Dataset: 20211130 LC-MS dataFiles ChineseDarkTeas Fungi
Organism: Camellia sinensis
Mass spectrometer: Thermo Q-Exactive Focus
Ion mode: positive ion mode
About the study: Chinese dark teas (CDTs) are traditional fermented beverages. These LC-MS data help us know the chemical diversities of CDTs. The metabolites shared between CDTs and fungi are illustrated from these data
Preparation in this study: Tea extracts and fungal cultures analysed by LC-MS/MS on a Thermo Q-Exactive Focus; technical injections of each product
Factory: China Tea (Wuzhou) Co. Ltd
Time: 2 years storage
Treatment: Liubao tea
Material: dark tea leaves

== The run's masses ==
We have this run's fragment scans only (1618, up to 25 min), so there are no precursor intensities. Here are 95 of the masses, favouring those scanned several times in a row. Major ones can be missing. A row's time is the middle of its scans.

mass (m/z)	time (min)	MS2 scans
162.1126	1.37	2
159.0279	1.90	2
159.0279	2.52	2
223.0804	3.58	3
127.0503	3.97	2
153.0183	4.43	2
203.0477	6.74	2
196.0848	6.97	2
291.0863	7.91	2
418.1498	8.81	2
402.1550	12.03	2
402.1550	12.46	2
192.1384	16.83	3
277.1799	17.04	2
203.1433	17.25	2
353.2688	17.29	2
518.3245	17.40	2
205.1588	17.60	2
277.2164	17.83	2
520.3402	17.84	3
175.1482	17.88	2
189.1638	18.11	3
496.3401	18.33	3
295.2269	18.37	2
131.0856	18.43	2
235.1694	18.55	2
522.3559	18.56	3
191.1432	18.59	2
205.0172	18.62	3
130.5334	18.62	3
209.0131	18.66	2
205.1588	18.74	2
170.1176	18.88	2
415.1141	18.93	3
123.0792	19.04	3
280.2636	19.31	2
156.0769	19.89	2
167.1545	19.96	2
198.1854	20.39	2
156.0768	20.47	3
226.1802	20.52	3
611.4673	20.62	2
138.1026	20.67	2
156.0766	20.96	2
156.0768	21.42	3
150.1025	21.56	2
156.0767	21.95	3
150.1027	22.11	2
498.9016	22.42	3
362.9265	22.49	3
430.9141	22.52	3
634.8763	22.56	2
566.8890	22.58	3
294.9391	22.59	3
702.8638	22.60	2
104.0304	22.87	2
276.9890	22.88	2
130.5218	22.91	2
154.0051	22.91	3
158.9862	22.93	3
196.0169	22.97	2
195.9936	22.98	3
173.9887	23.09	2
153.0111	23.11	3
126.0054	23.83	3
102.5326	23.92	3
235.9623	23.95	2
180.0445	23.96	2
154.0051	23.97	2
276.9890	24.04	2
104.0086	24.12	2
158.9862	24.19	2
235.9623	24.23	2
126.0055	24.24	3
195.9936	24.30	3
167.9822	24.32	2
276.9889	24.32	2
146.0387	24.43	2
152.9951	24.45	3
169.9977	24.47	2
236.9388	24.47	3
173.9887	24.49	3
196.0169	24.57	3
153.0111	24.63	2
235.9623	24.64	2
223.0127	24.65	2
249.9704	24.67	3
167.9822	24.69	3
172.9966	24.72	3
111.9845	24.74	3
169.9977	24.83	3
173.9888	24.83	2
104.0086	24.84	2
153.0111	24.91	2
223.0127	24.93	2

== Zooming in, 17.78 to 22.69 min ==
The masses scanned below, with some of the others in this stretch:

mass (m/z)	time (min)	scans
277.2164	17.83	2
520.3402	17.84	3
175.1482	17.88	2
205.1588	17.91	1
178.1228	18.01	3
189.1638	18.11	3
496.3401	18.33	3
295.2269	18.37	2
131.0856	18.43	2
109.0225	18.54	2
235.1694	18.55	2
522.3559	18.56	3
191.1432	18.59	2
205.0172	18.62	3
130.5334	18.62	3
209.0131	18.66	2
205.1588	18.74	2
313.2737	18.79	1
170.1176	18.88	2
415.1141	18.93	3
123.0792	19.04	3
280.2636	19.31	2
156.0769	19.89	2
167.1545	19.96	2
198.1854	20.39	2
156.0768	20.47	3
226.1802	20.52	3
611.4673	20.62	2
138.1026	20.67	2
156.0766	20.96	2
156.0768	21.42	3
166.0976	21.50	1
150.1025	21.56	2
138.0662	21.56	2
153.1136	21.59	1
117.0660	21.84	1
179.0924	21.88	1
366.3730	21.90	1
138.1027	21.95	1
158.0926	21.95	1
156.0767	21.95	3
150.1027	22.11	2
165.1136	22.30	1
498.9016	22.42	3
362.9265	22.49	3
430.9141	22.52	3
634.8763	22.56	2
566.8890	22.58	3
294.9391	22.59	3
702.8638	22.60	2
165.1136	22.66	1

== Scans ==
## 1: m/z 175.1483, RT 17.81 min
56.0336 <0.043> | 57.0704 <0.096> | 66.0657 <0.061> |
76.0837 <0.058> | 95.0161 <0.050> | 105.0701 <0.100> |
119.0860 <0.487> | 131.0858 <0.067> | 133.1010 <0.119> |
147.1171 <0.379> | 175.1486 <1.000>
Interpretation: Composition C13H19+; not identified further.
Fragment ions: 57.0704 = C4H9+; 105.0701 = C8H9+ (loss of C5H10); 119.0860 = C9H11+ (loss of C4H8); 131.0858 = C10H11+ (loss of C3H8); 133.1010 = C10H13+ (loss of C3H6); 147.1171 = C11H15+ (loss of C2H4); 175.1486 = C13H19+ (precursor)

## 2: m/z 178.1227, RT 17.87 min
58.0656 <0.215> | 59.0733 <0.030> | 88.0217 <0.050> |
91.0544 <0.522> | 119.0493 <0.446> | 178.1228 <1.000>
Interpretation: Composition C11H16NO+; not identified further.
Fragment ions: 58.0656 = C3H8N+; 91.0544 = C7H7+ (loss of C4H9NO); 119.0493 = C8H7O+ (loss of C3H9N); 178.1228 = C11H16NO+ (precursor)
Chance of each structure for C11H16NO [M]+: 34% (3-formylphenyl)methyl-trimethylazanium, C[N+](C)(C)Cc1cccc(C=O)c1; 27% (2-formylphenyl)methyl-trimethylazanium, C[N+](C)(C)Cc1ccccc1C=O; 16% trimethyl(phenacyl)azanium, C[N+](C)(C)CC(=O)c1ccccc1; 4% (4-formylphenyl)methyl-trimethylazanium, C[N+](C)(C)Cc1ccc(C=O)cc1; 19% other

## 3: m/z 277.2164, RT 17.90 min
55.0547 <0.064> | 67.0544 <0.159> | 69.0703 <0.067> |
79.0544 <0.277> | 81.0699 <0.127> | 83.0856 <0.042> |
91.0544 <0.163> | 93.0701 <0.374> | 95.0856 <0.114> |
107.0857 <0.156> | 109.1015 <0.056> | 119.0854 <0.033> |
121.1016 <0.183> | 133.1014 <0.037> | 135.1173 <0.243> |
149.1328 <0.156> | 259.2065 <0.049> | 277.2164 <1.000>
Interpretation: Composition C18H29O2+; not identified further. Likely class: Fatty Acyls.
Fragment ions: 55.0547 = C4H7+; 67.0544 = C5H7+; 69.0703 = C5H9+; 79.0544 = C6H7+; 81.0699 = C6H9+; 83.0856 = C6H11+; 91.0544 = C7H7+; 93.0701 = C7H9+; 95.0856 = C7H11+; 107.0857 = C8H11+; 109.1015 = C8H13+; 119.0854 = C9H11+; 121.1016 = C9H13+; 133.1014 = C10H13+; 135.1173 = C10H15+; 149.1328 = C11H17+; 259.2065 = C18H27O+ (loss of H2O); 277.2164 = C18H29O2+ (precursor)

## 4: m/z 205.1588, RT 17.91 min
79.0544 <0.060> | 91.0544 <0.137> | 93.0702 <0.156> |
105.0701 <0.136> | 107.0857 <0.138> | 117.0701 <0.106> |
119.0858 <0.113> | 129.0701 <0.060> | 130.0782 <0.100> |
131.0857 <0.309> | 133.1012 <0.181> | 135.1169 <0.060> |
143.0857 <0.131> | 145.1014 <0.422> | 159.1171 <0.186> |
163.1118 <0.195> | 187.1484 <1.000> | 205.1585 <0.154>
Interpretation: Composition C14H21O+; not identified further.
Fragment ions: 79.0544 = C6H7+; 91.0544 = C7H7+; 93.0702 = C7H9+; 105.0701 = C8H9+; 107.0857 = C8H11+ (loss of C6H10O); 117.0701 = C9H9+ (loss of C5H12O); 119.0858 = C9H11+ (loss of C5H10O); 130.0782 = C10H10+•; 131.0857 = C10H11+ (loss of C4H10O); 133.1012 = C10H13+ (loss of C4H8O); 135.1169 = C10H15+ (loss of C4H6O); 143.0857 = C11H11+; 145.1014 = C11H13+ (loss of C3H8O); 159.1171 = C12H15+ (loss of C2H6O); 163.1118 = C11H15O+ (loss of C3H6); 187.1484 = C14H19+ (loss of H2O); 205.1585 = C14H21O+ (precursor)
Chance of each structure for C14H22O2 [M+H-H2O]+: 6% 1-[3-(2-hydroxy-2-methylpropyl)phenyl]-2-methylpropan-2-ol, CC(C)(O)Cc1cccc(CC(C)(C)O)c1; 4% 1-[4-(2-hydroxy-2-methylpropyl)phenyl]-2-methylpropan-2-ol, CC(C)(O)Cc1ccc(CC(C)(C)O)cc1; 3% 1-[4-(1-hydroxy-2-methylpropyl)phenyl]-2-methylpropan-1-ol, CC(C)C(O)c1ccc(C(O)C(C)C)cc1; 87% other

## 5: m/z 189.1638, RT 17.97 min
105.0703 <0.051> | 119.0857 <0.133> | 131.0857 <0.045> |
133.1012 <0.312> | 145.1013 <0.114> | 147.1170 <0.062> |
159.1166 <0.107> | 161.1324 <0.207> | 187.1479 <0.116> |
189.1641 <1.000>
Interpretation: Composition C14H21+; not identified further.
Fragment ions: 105.0703 = C8H9+ (loss of C6H12); 119.0857 = C9H11+ (loss of C5H10); 131.0857 = C10H11+ (loss of C4H10); 133.1012 = C10H13+ (loss of C4H8); 145.1013 = C11H13+ (loss of C3H8); 147.1170 = C11H15+ (loss of C3H6); 159.1166 = C12H15+ (loss of C2H6); 161.1324 = C12H17+ (loss of C2H4); 189.1641 = C14H21+ (precursor)

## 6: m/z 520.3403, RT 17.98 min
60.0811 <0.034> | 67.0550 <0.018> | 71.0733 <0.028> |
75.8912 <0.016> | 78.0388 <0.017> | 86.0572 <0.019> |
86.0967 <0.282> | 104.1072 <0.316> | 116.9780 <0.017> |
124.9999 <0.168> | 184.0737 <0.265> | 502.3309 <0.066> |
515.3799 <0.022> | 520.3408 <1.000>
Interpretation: lysophosphatidylcholine; LPC 18:2; C26H50NO7P; [M+H]+.
Fragment ions: 60.0811 = C3H10N+; 67.0550 = C5H7+; 86.0967 = C5H12N+; 104.1072 = C5H14NO+; 124.9999 = C2H6O4P+; 184.0737 = C5H15NO4P+; 502.3309 = C26H49NO6P+ (loss of H2O); 520.3408 = C26H51NO7P+ (precursor)

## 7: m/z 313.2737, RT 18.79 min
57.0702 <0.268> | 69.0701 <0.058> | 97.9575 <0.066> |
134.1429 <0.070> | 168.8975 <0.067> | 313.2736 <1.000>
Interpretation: Composition C19H37O3+; not identified further.
Fragment ions: 57.0702 = C4H9+; 69.0701 = C5H9+; 313.2736 = C19H37O3+ (precursor)

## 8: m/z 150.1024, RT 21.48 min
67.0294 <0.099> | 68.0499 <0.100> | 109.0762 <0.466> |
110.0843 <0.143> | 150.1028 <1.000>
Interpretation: Composition C8H12N3+; not identified further.
Fragment ions: 67.0294 = C3H3N2+ (loss of C5H9N); 68.0499 = C4H6N+ (loss of C4H6N2); 109.0762 = C6H9N2+ (loss of C2H3N); 150.1028 = C8H12N3+ (precursor)

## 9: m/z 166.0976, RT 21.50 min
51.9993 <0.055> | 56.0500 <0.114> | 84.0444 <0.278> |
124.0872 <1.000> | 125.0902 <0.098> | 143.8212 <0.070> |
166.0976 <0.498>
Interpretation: C8H12N3O+; most likely C8H11N3O as [M+H]+. No structure assigned.
Fragment ions: 56.0500 = C3H6N+; 84.0444 = C4H6NO+ (loss of C4H6N2); 124.0872 = C6H10N3+ (loss of C2H2O); 166.0976 = C8H12N3O+ (precursor)
Chance of each structure for C8H11N3O [M+H]+: 5% N-(4,6-dimethylpyrimidin-2-yl)acetamide, CC(=O)Nc1nc(C)cc(C)n1; 5% N-(2,5-dimethylpyrimidin-4-yl)acetamide, CC(=O)Nc1nc(C)ncc1C (in silico); 90% other

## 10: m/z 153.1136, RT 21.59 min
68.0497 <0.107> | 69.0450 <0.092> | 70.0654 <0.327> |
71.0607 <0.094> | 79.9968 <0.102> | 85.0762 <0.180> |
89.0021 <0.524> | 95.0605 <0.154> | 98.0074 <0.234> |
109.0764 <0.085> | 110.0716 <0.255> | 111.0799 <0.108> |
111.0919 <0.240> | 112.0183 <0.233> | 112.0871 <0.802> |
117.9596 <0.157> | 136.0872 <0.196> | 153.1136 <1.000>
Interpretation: Composition C7H13N4+; not identified further.
Fragment ions: 68.0497 = C4H6N+ (loss of C3H7N3); 69.0450 = C3H5N2+ (loss of C4H8N2); 70.0654 = C4H8N+ (loss of C3H5N3); 71.0607 = C3H7N2+ (loss of C4H6N2); 85.0762 = C4H9N2+ (loss of C3H4N2); 95.0605 = C5H7N2+ (loss of C2H6N2); 109.0764 = C6H9N2+ (loss of CH4N2); 110.0716 = C5H8N3+ (loss of C2H5N); 111.0919 = C6H11N2+ (loss of CH2N2); 112.0871 = C5H10N3+ (loss of C2H3N); 136.0872 = C7H10N3+ (loss of NH3); 153.1136 = C7H13N4+ (precursor)

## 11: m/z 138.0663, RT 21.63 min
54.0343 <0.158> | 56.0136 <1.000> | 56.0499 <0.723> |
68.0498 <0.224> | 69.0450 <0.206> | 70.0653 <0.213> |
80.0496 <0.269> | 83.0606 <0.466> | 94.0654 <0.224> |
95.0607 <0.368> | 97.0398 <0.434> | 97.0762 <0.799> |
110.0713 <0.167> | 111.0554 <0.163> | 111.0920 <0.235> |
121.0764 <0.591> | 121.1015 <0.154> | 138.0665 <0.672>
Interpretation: Composition C6H8N3O+; not identified further.
Fragment ions: 54.0343 = C3H4N+ (loss of C3H4N2O); 56.0136 = C2H2NO+ (loss of C4H6N2); 56.0499 = C3H6N+ (loss of C3H2N2O); 68.0498 = C4H6N+ (loss of C2H2N2O); 69.0450 = C3H5N2+ (loss of C3H3NO); 70.0653 = C4H8N+ (loss of C2N2O); 80.0496 = C5H6N+ (loss of CH2N2O); 83.0606 = C4H7N2+ (loss of C2HNO); 95.0607 = C5H7N2+ (loss of HNCO); 97.0398 = C4H5N2O+ (loss of C2H3N); 110.0713 = C5H8N3+ (loss of CO); 111.0554 = C5H7N2O+ (loss of HCN); 138.0665 = C6H8N3O+ (precursor)

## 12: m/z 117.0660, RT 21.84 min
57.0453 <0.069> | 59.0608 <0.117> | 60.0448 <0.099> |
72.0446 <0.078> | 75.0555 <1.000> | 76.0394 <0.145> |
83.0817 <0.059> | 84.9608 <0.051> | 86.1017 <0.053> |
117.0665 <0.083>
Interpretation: C4H9N2O2+; most likely C4H8N2O2 as [M+H]+. No structure assigned.
Fragment ions: 57.0453 = C2H5N2+ (loss of C2H4O2); 59.0608 = C2H7N2+ (loss of C2H2O2); 60.0448 = C2H6NO+ (loss of C2H3NO); 72.0446 = C3H6NO+ (loss of CH3NO); 75.0555 = C2H7N2O+ (loss of C2H2O); 76.0394 = C2H6NO2+ (loss of C2H3N); 117.0665 = C4H9N2O2+ (precursor)
Chance of each structure for C4H8N2O2 [M+H]+: 8% N-[(Z)-methoxyiminomethyl]acetamide, CON=CNC(C)=O; 7% CC(=O)NNC(C)=O; 5% methyl N'-acetylcarbamimidate, COC(N)=NC(C)=O; 80% other

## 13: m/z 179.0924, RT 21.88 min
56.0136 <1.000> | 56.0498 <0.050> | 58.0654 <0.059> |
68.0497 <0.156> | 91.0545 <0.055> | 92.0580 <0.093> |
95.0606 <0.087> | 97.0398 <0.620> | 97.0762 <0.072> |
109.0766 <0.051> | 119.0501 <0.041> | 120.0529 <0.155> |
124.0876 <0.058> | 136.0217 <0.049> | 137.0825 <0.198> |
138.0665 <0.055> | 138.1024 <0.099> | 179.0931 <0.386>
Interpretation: Composition C8H11N4O+; not identified further.
Fragment ions: 56.0136 = C2H2NO+; 56.0498 = C3H6N+; 58.0654 = C3H8N+; 68.0497 = C4H6N+; 95.0606 = C5H7N2+ (loss of C3H4N2O); 97.0398 = C4H5N2O+ (loss of C4H6N2); 97.0762 = C5H9N2+ (loss of C3H2N2O); 109.0766 = C6H9N2+ (loss of C2H2N2O); 124.0876 = C6H10N3+ (loss of C2HNO); 137.0825 = C6H9N4+ (loss of C2H2O); 138.0665 = C6H8N3O+ (loss of C2H3N); 179.0931 = C8H11N4O+ (precursor)

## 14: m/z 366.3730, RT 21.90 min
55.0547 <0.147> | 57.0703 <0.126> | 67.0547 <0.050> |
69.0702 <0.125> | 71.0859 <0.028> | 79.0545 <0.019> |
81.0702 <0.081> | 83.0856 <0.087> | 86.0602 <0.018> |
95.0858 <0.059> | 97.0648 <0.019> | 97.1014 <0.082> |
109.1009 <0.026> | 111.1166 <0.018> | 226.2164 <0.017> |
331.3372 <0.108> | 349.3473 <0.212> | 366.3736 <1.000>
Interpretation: Composition C24H48NO+; not identified further.
Fragment ions: 55.0547 = C4H7+; 57.0703 = C4H9+; 67.0547 = C5H7+; 69.0702 = C5H9+; 71.0859 = C5H11+; 79.0545 = C6H7+; 81.0702 = C6H9+; 83.0856 = C6H11+; 86.0602 = C4H8NO+; 95.0858 = C7H11+; 97.0648 = C6H9O+; 97.1014 = C7H13+; 109.1009 = C8H13+; 111.1166 = C8H15+; 226.2164 = C14H28NO+; 331.3372 = C24H43+ (loss of H2O + NH3); 349.3473 = C24H45O+ (loss of NH3); 366.3736 = C24H48NO+ (precursor)

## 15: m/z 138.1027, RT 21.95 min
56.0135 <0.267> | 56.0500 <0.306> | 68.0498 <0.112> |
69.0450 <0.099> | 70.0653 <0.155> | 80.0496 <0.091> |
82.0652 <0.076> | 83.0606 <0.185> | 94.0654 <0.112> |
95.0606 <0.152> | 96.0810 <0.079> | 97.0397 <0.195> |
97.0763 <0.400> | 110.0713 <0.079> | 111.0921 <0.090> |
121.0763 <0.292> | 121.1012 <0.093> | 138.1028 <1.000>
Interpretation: Composition C7H12N3+; not identified further.
Fragment ions: 56.0500 = C3H6N+ (loss of C4H6N2); 68.0498 = C4H6N+ (loss of C3H6N2); 69.0450 = C3H5N2+ (loss of C4H7N); 70.0653 = C4H8N+ (loss of C3H4N2); 80.0496 = C5H6N+ (loss of C2H6N2); 82.0652 = C5H8N+ (loss of C2H4N2); 83.0606 = C4H7N2+ (loss of C3H5N); 94.0654 = C6H8N+ (loss of CH4N2); 95.0606 = C5H7N2+ (loss of C2H5N); 96.0810 = C6H10N+ (loss of CH2N2); 97.0763 = C5H9N2+ (loss of C2H3N); 110.0713 = C5H8N3+ (loss of C2H4); 111.0921 = C6H11N2+ (loss of HCN); 121.0763 = C7H9N2+ (loss of NH3); 138.1028 = C7H12N3+ (precursor)

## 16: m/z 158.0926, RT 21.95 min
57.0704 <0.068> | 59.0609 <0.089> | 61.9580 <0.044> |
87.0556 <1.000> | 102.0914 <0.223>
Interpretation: Composition C6H12N3O2+; not identified further.
Fragment ions: 57.0704 = C4H9+; 59.0609 = C2H7N2+ (loss of C4H5NO2); 87.0556 = C3H7N2O+ (loss of C3H5NO); 102.0914 = C5H12NO+ (loss of CN2O)

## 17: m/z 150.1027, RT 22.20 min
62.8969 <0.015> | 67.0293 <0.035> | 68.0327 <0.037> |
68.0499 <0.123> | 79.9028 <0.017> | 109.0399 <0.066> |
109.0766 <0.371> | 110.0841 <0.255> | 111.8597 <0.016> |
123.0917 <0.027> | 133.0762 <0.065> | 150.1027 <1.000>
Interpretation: Composition C8H12N3+; not identified further.
Fragment ions: 67.0293 = C3H3N2+ (loss of C5H9N); 68.0499 = C4H6N+ (loss of C4H6N2); 109.0766 = C6H9N2+ (loss of C2H3N); 123.0917 = C7H11N2+ (loss of HCN); 133.0762 = C8H9N2+ (loss of NH3); 150.1027 = C8H12N3+ (precursor)

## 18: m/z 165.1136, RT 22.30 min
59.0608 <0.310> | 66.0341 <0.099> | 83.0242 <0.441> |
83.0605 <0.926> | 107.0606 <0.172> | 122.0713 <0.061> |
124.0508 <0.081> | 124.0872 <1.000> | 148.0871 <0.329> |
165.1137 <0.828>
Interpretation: Composition C8H13N4+; not identified further.
Fragment ions: 59.0608 = C2H7N2+; 66.0341 = C4H4N+ (loss of C4H9N3); 83.0605 = C4H7N2+ (loss of C4H6N2); 107.0606 = C6H7N2+ (loss of C2H6N2); 122.0713 = C6H8N3+ (loss of C2H5N); 124.0872 = C6H10N3+ (loss of C2H3N); 148.0871 = C8H10N3+ (loss of NH3); 165.1137 = C8H13N4+ (precursor)

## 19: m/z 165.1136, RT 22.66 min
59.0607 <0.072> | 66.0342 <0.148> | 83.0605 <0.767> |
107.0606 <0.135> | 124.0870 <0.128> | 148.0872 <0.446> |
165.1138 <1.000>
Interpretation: Composition C8H13N4+; not identified further.
Fragment ions: 59.0607 = C2H7N2+; 66.0342 = C4H4N+ (loss of C4H9N3); 83.0605 = C4H7N2+ (loss of C4H6N2); 107.0606 = C6H7N2+ (loss of C2H6N2); 124.0870 = C6H10N3+ (loss of C2H3N); 148.0872 = C8H10N3+ (loss of NH3); 165.1138 = C8H13N4+ (precursor)

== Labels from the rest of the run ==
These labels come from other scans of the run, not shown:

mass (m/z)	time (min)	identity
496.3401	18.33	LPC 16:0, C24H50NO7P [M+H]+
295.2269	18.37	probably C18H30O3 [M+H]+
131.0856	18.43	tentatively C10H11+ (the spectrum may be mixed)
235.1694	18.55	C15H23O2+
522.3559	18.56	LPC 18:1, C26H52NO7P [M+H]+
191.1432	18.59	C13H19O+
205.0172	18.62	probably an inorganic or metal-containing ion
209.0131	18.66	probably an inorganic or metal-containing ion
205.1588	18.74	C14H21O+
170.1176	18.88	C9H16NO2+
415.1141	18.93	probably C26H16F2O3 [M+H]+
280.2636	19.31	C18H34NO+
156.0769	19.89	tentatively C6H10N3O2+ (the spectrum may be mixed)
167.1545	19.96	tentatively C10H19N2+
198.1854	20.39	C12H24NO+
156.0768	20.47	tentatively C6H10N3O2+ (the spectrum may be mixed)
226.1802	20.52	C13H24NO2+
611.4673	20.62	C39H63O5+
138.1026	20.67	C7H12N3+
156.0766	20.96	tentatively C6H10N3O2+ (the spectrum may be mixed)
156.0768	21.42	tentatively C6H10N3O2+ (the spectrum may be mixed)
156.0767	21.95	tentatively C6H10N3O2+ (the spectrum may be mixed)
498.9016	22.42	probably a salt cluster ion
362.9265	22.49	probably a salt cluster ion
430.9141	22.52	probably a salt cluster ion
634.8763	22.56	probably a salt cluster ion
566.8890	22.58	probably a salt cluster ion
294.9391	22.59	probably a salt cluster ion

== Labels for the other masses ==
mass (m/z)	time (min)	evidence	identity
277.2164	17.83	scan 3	C18H29O2+
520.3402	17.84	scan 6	LPC 18:2, C26H50NO7P [M+H]+
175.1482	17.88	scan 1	C13H19+
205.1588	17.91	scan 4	C14H21O+
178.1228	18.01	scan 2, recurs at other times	C11H16NO+ (perhaps background, or a peak's tail)
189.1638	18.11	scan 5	C14H21+
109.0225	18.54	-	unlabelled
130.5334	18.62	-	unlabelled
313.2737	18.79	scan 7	C19H37O3+
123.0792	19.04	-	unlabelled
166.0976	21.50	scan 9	probably C8H11N3O [M+H]+
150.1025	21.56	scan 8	C8H12N3+
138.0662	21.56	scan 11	C6H8N3O+
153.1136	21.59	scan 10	C7H13N4+
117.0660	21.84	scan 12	probably C4H8N2O2 [M+H]+
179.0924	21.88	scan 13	C8H11N4O+
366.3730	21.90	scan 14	C24H48NO+
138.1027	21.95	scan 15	C7H12N3+
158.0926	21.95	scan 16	C6H12N3O2+
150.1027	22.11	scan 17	C8H12N3+
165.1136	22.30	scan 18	C8H13N4+
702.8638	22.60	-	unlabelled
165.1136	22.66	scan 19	C8H13N4+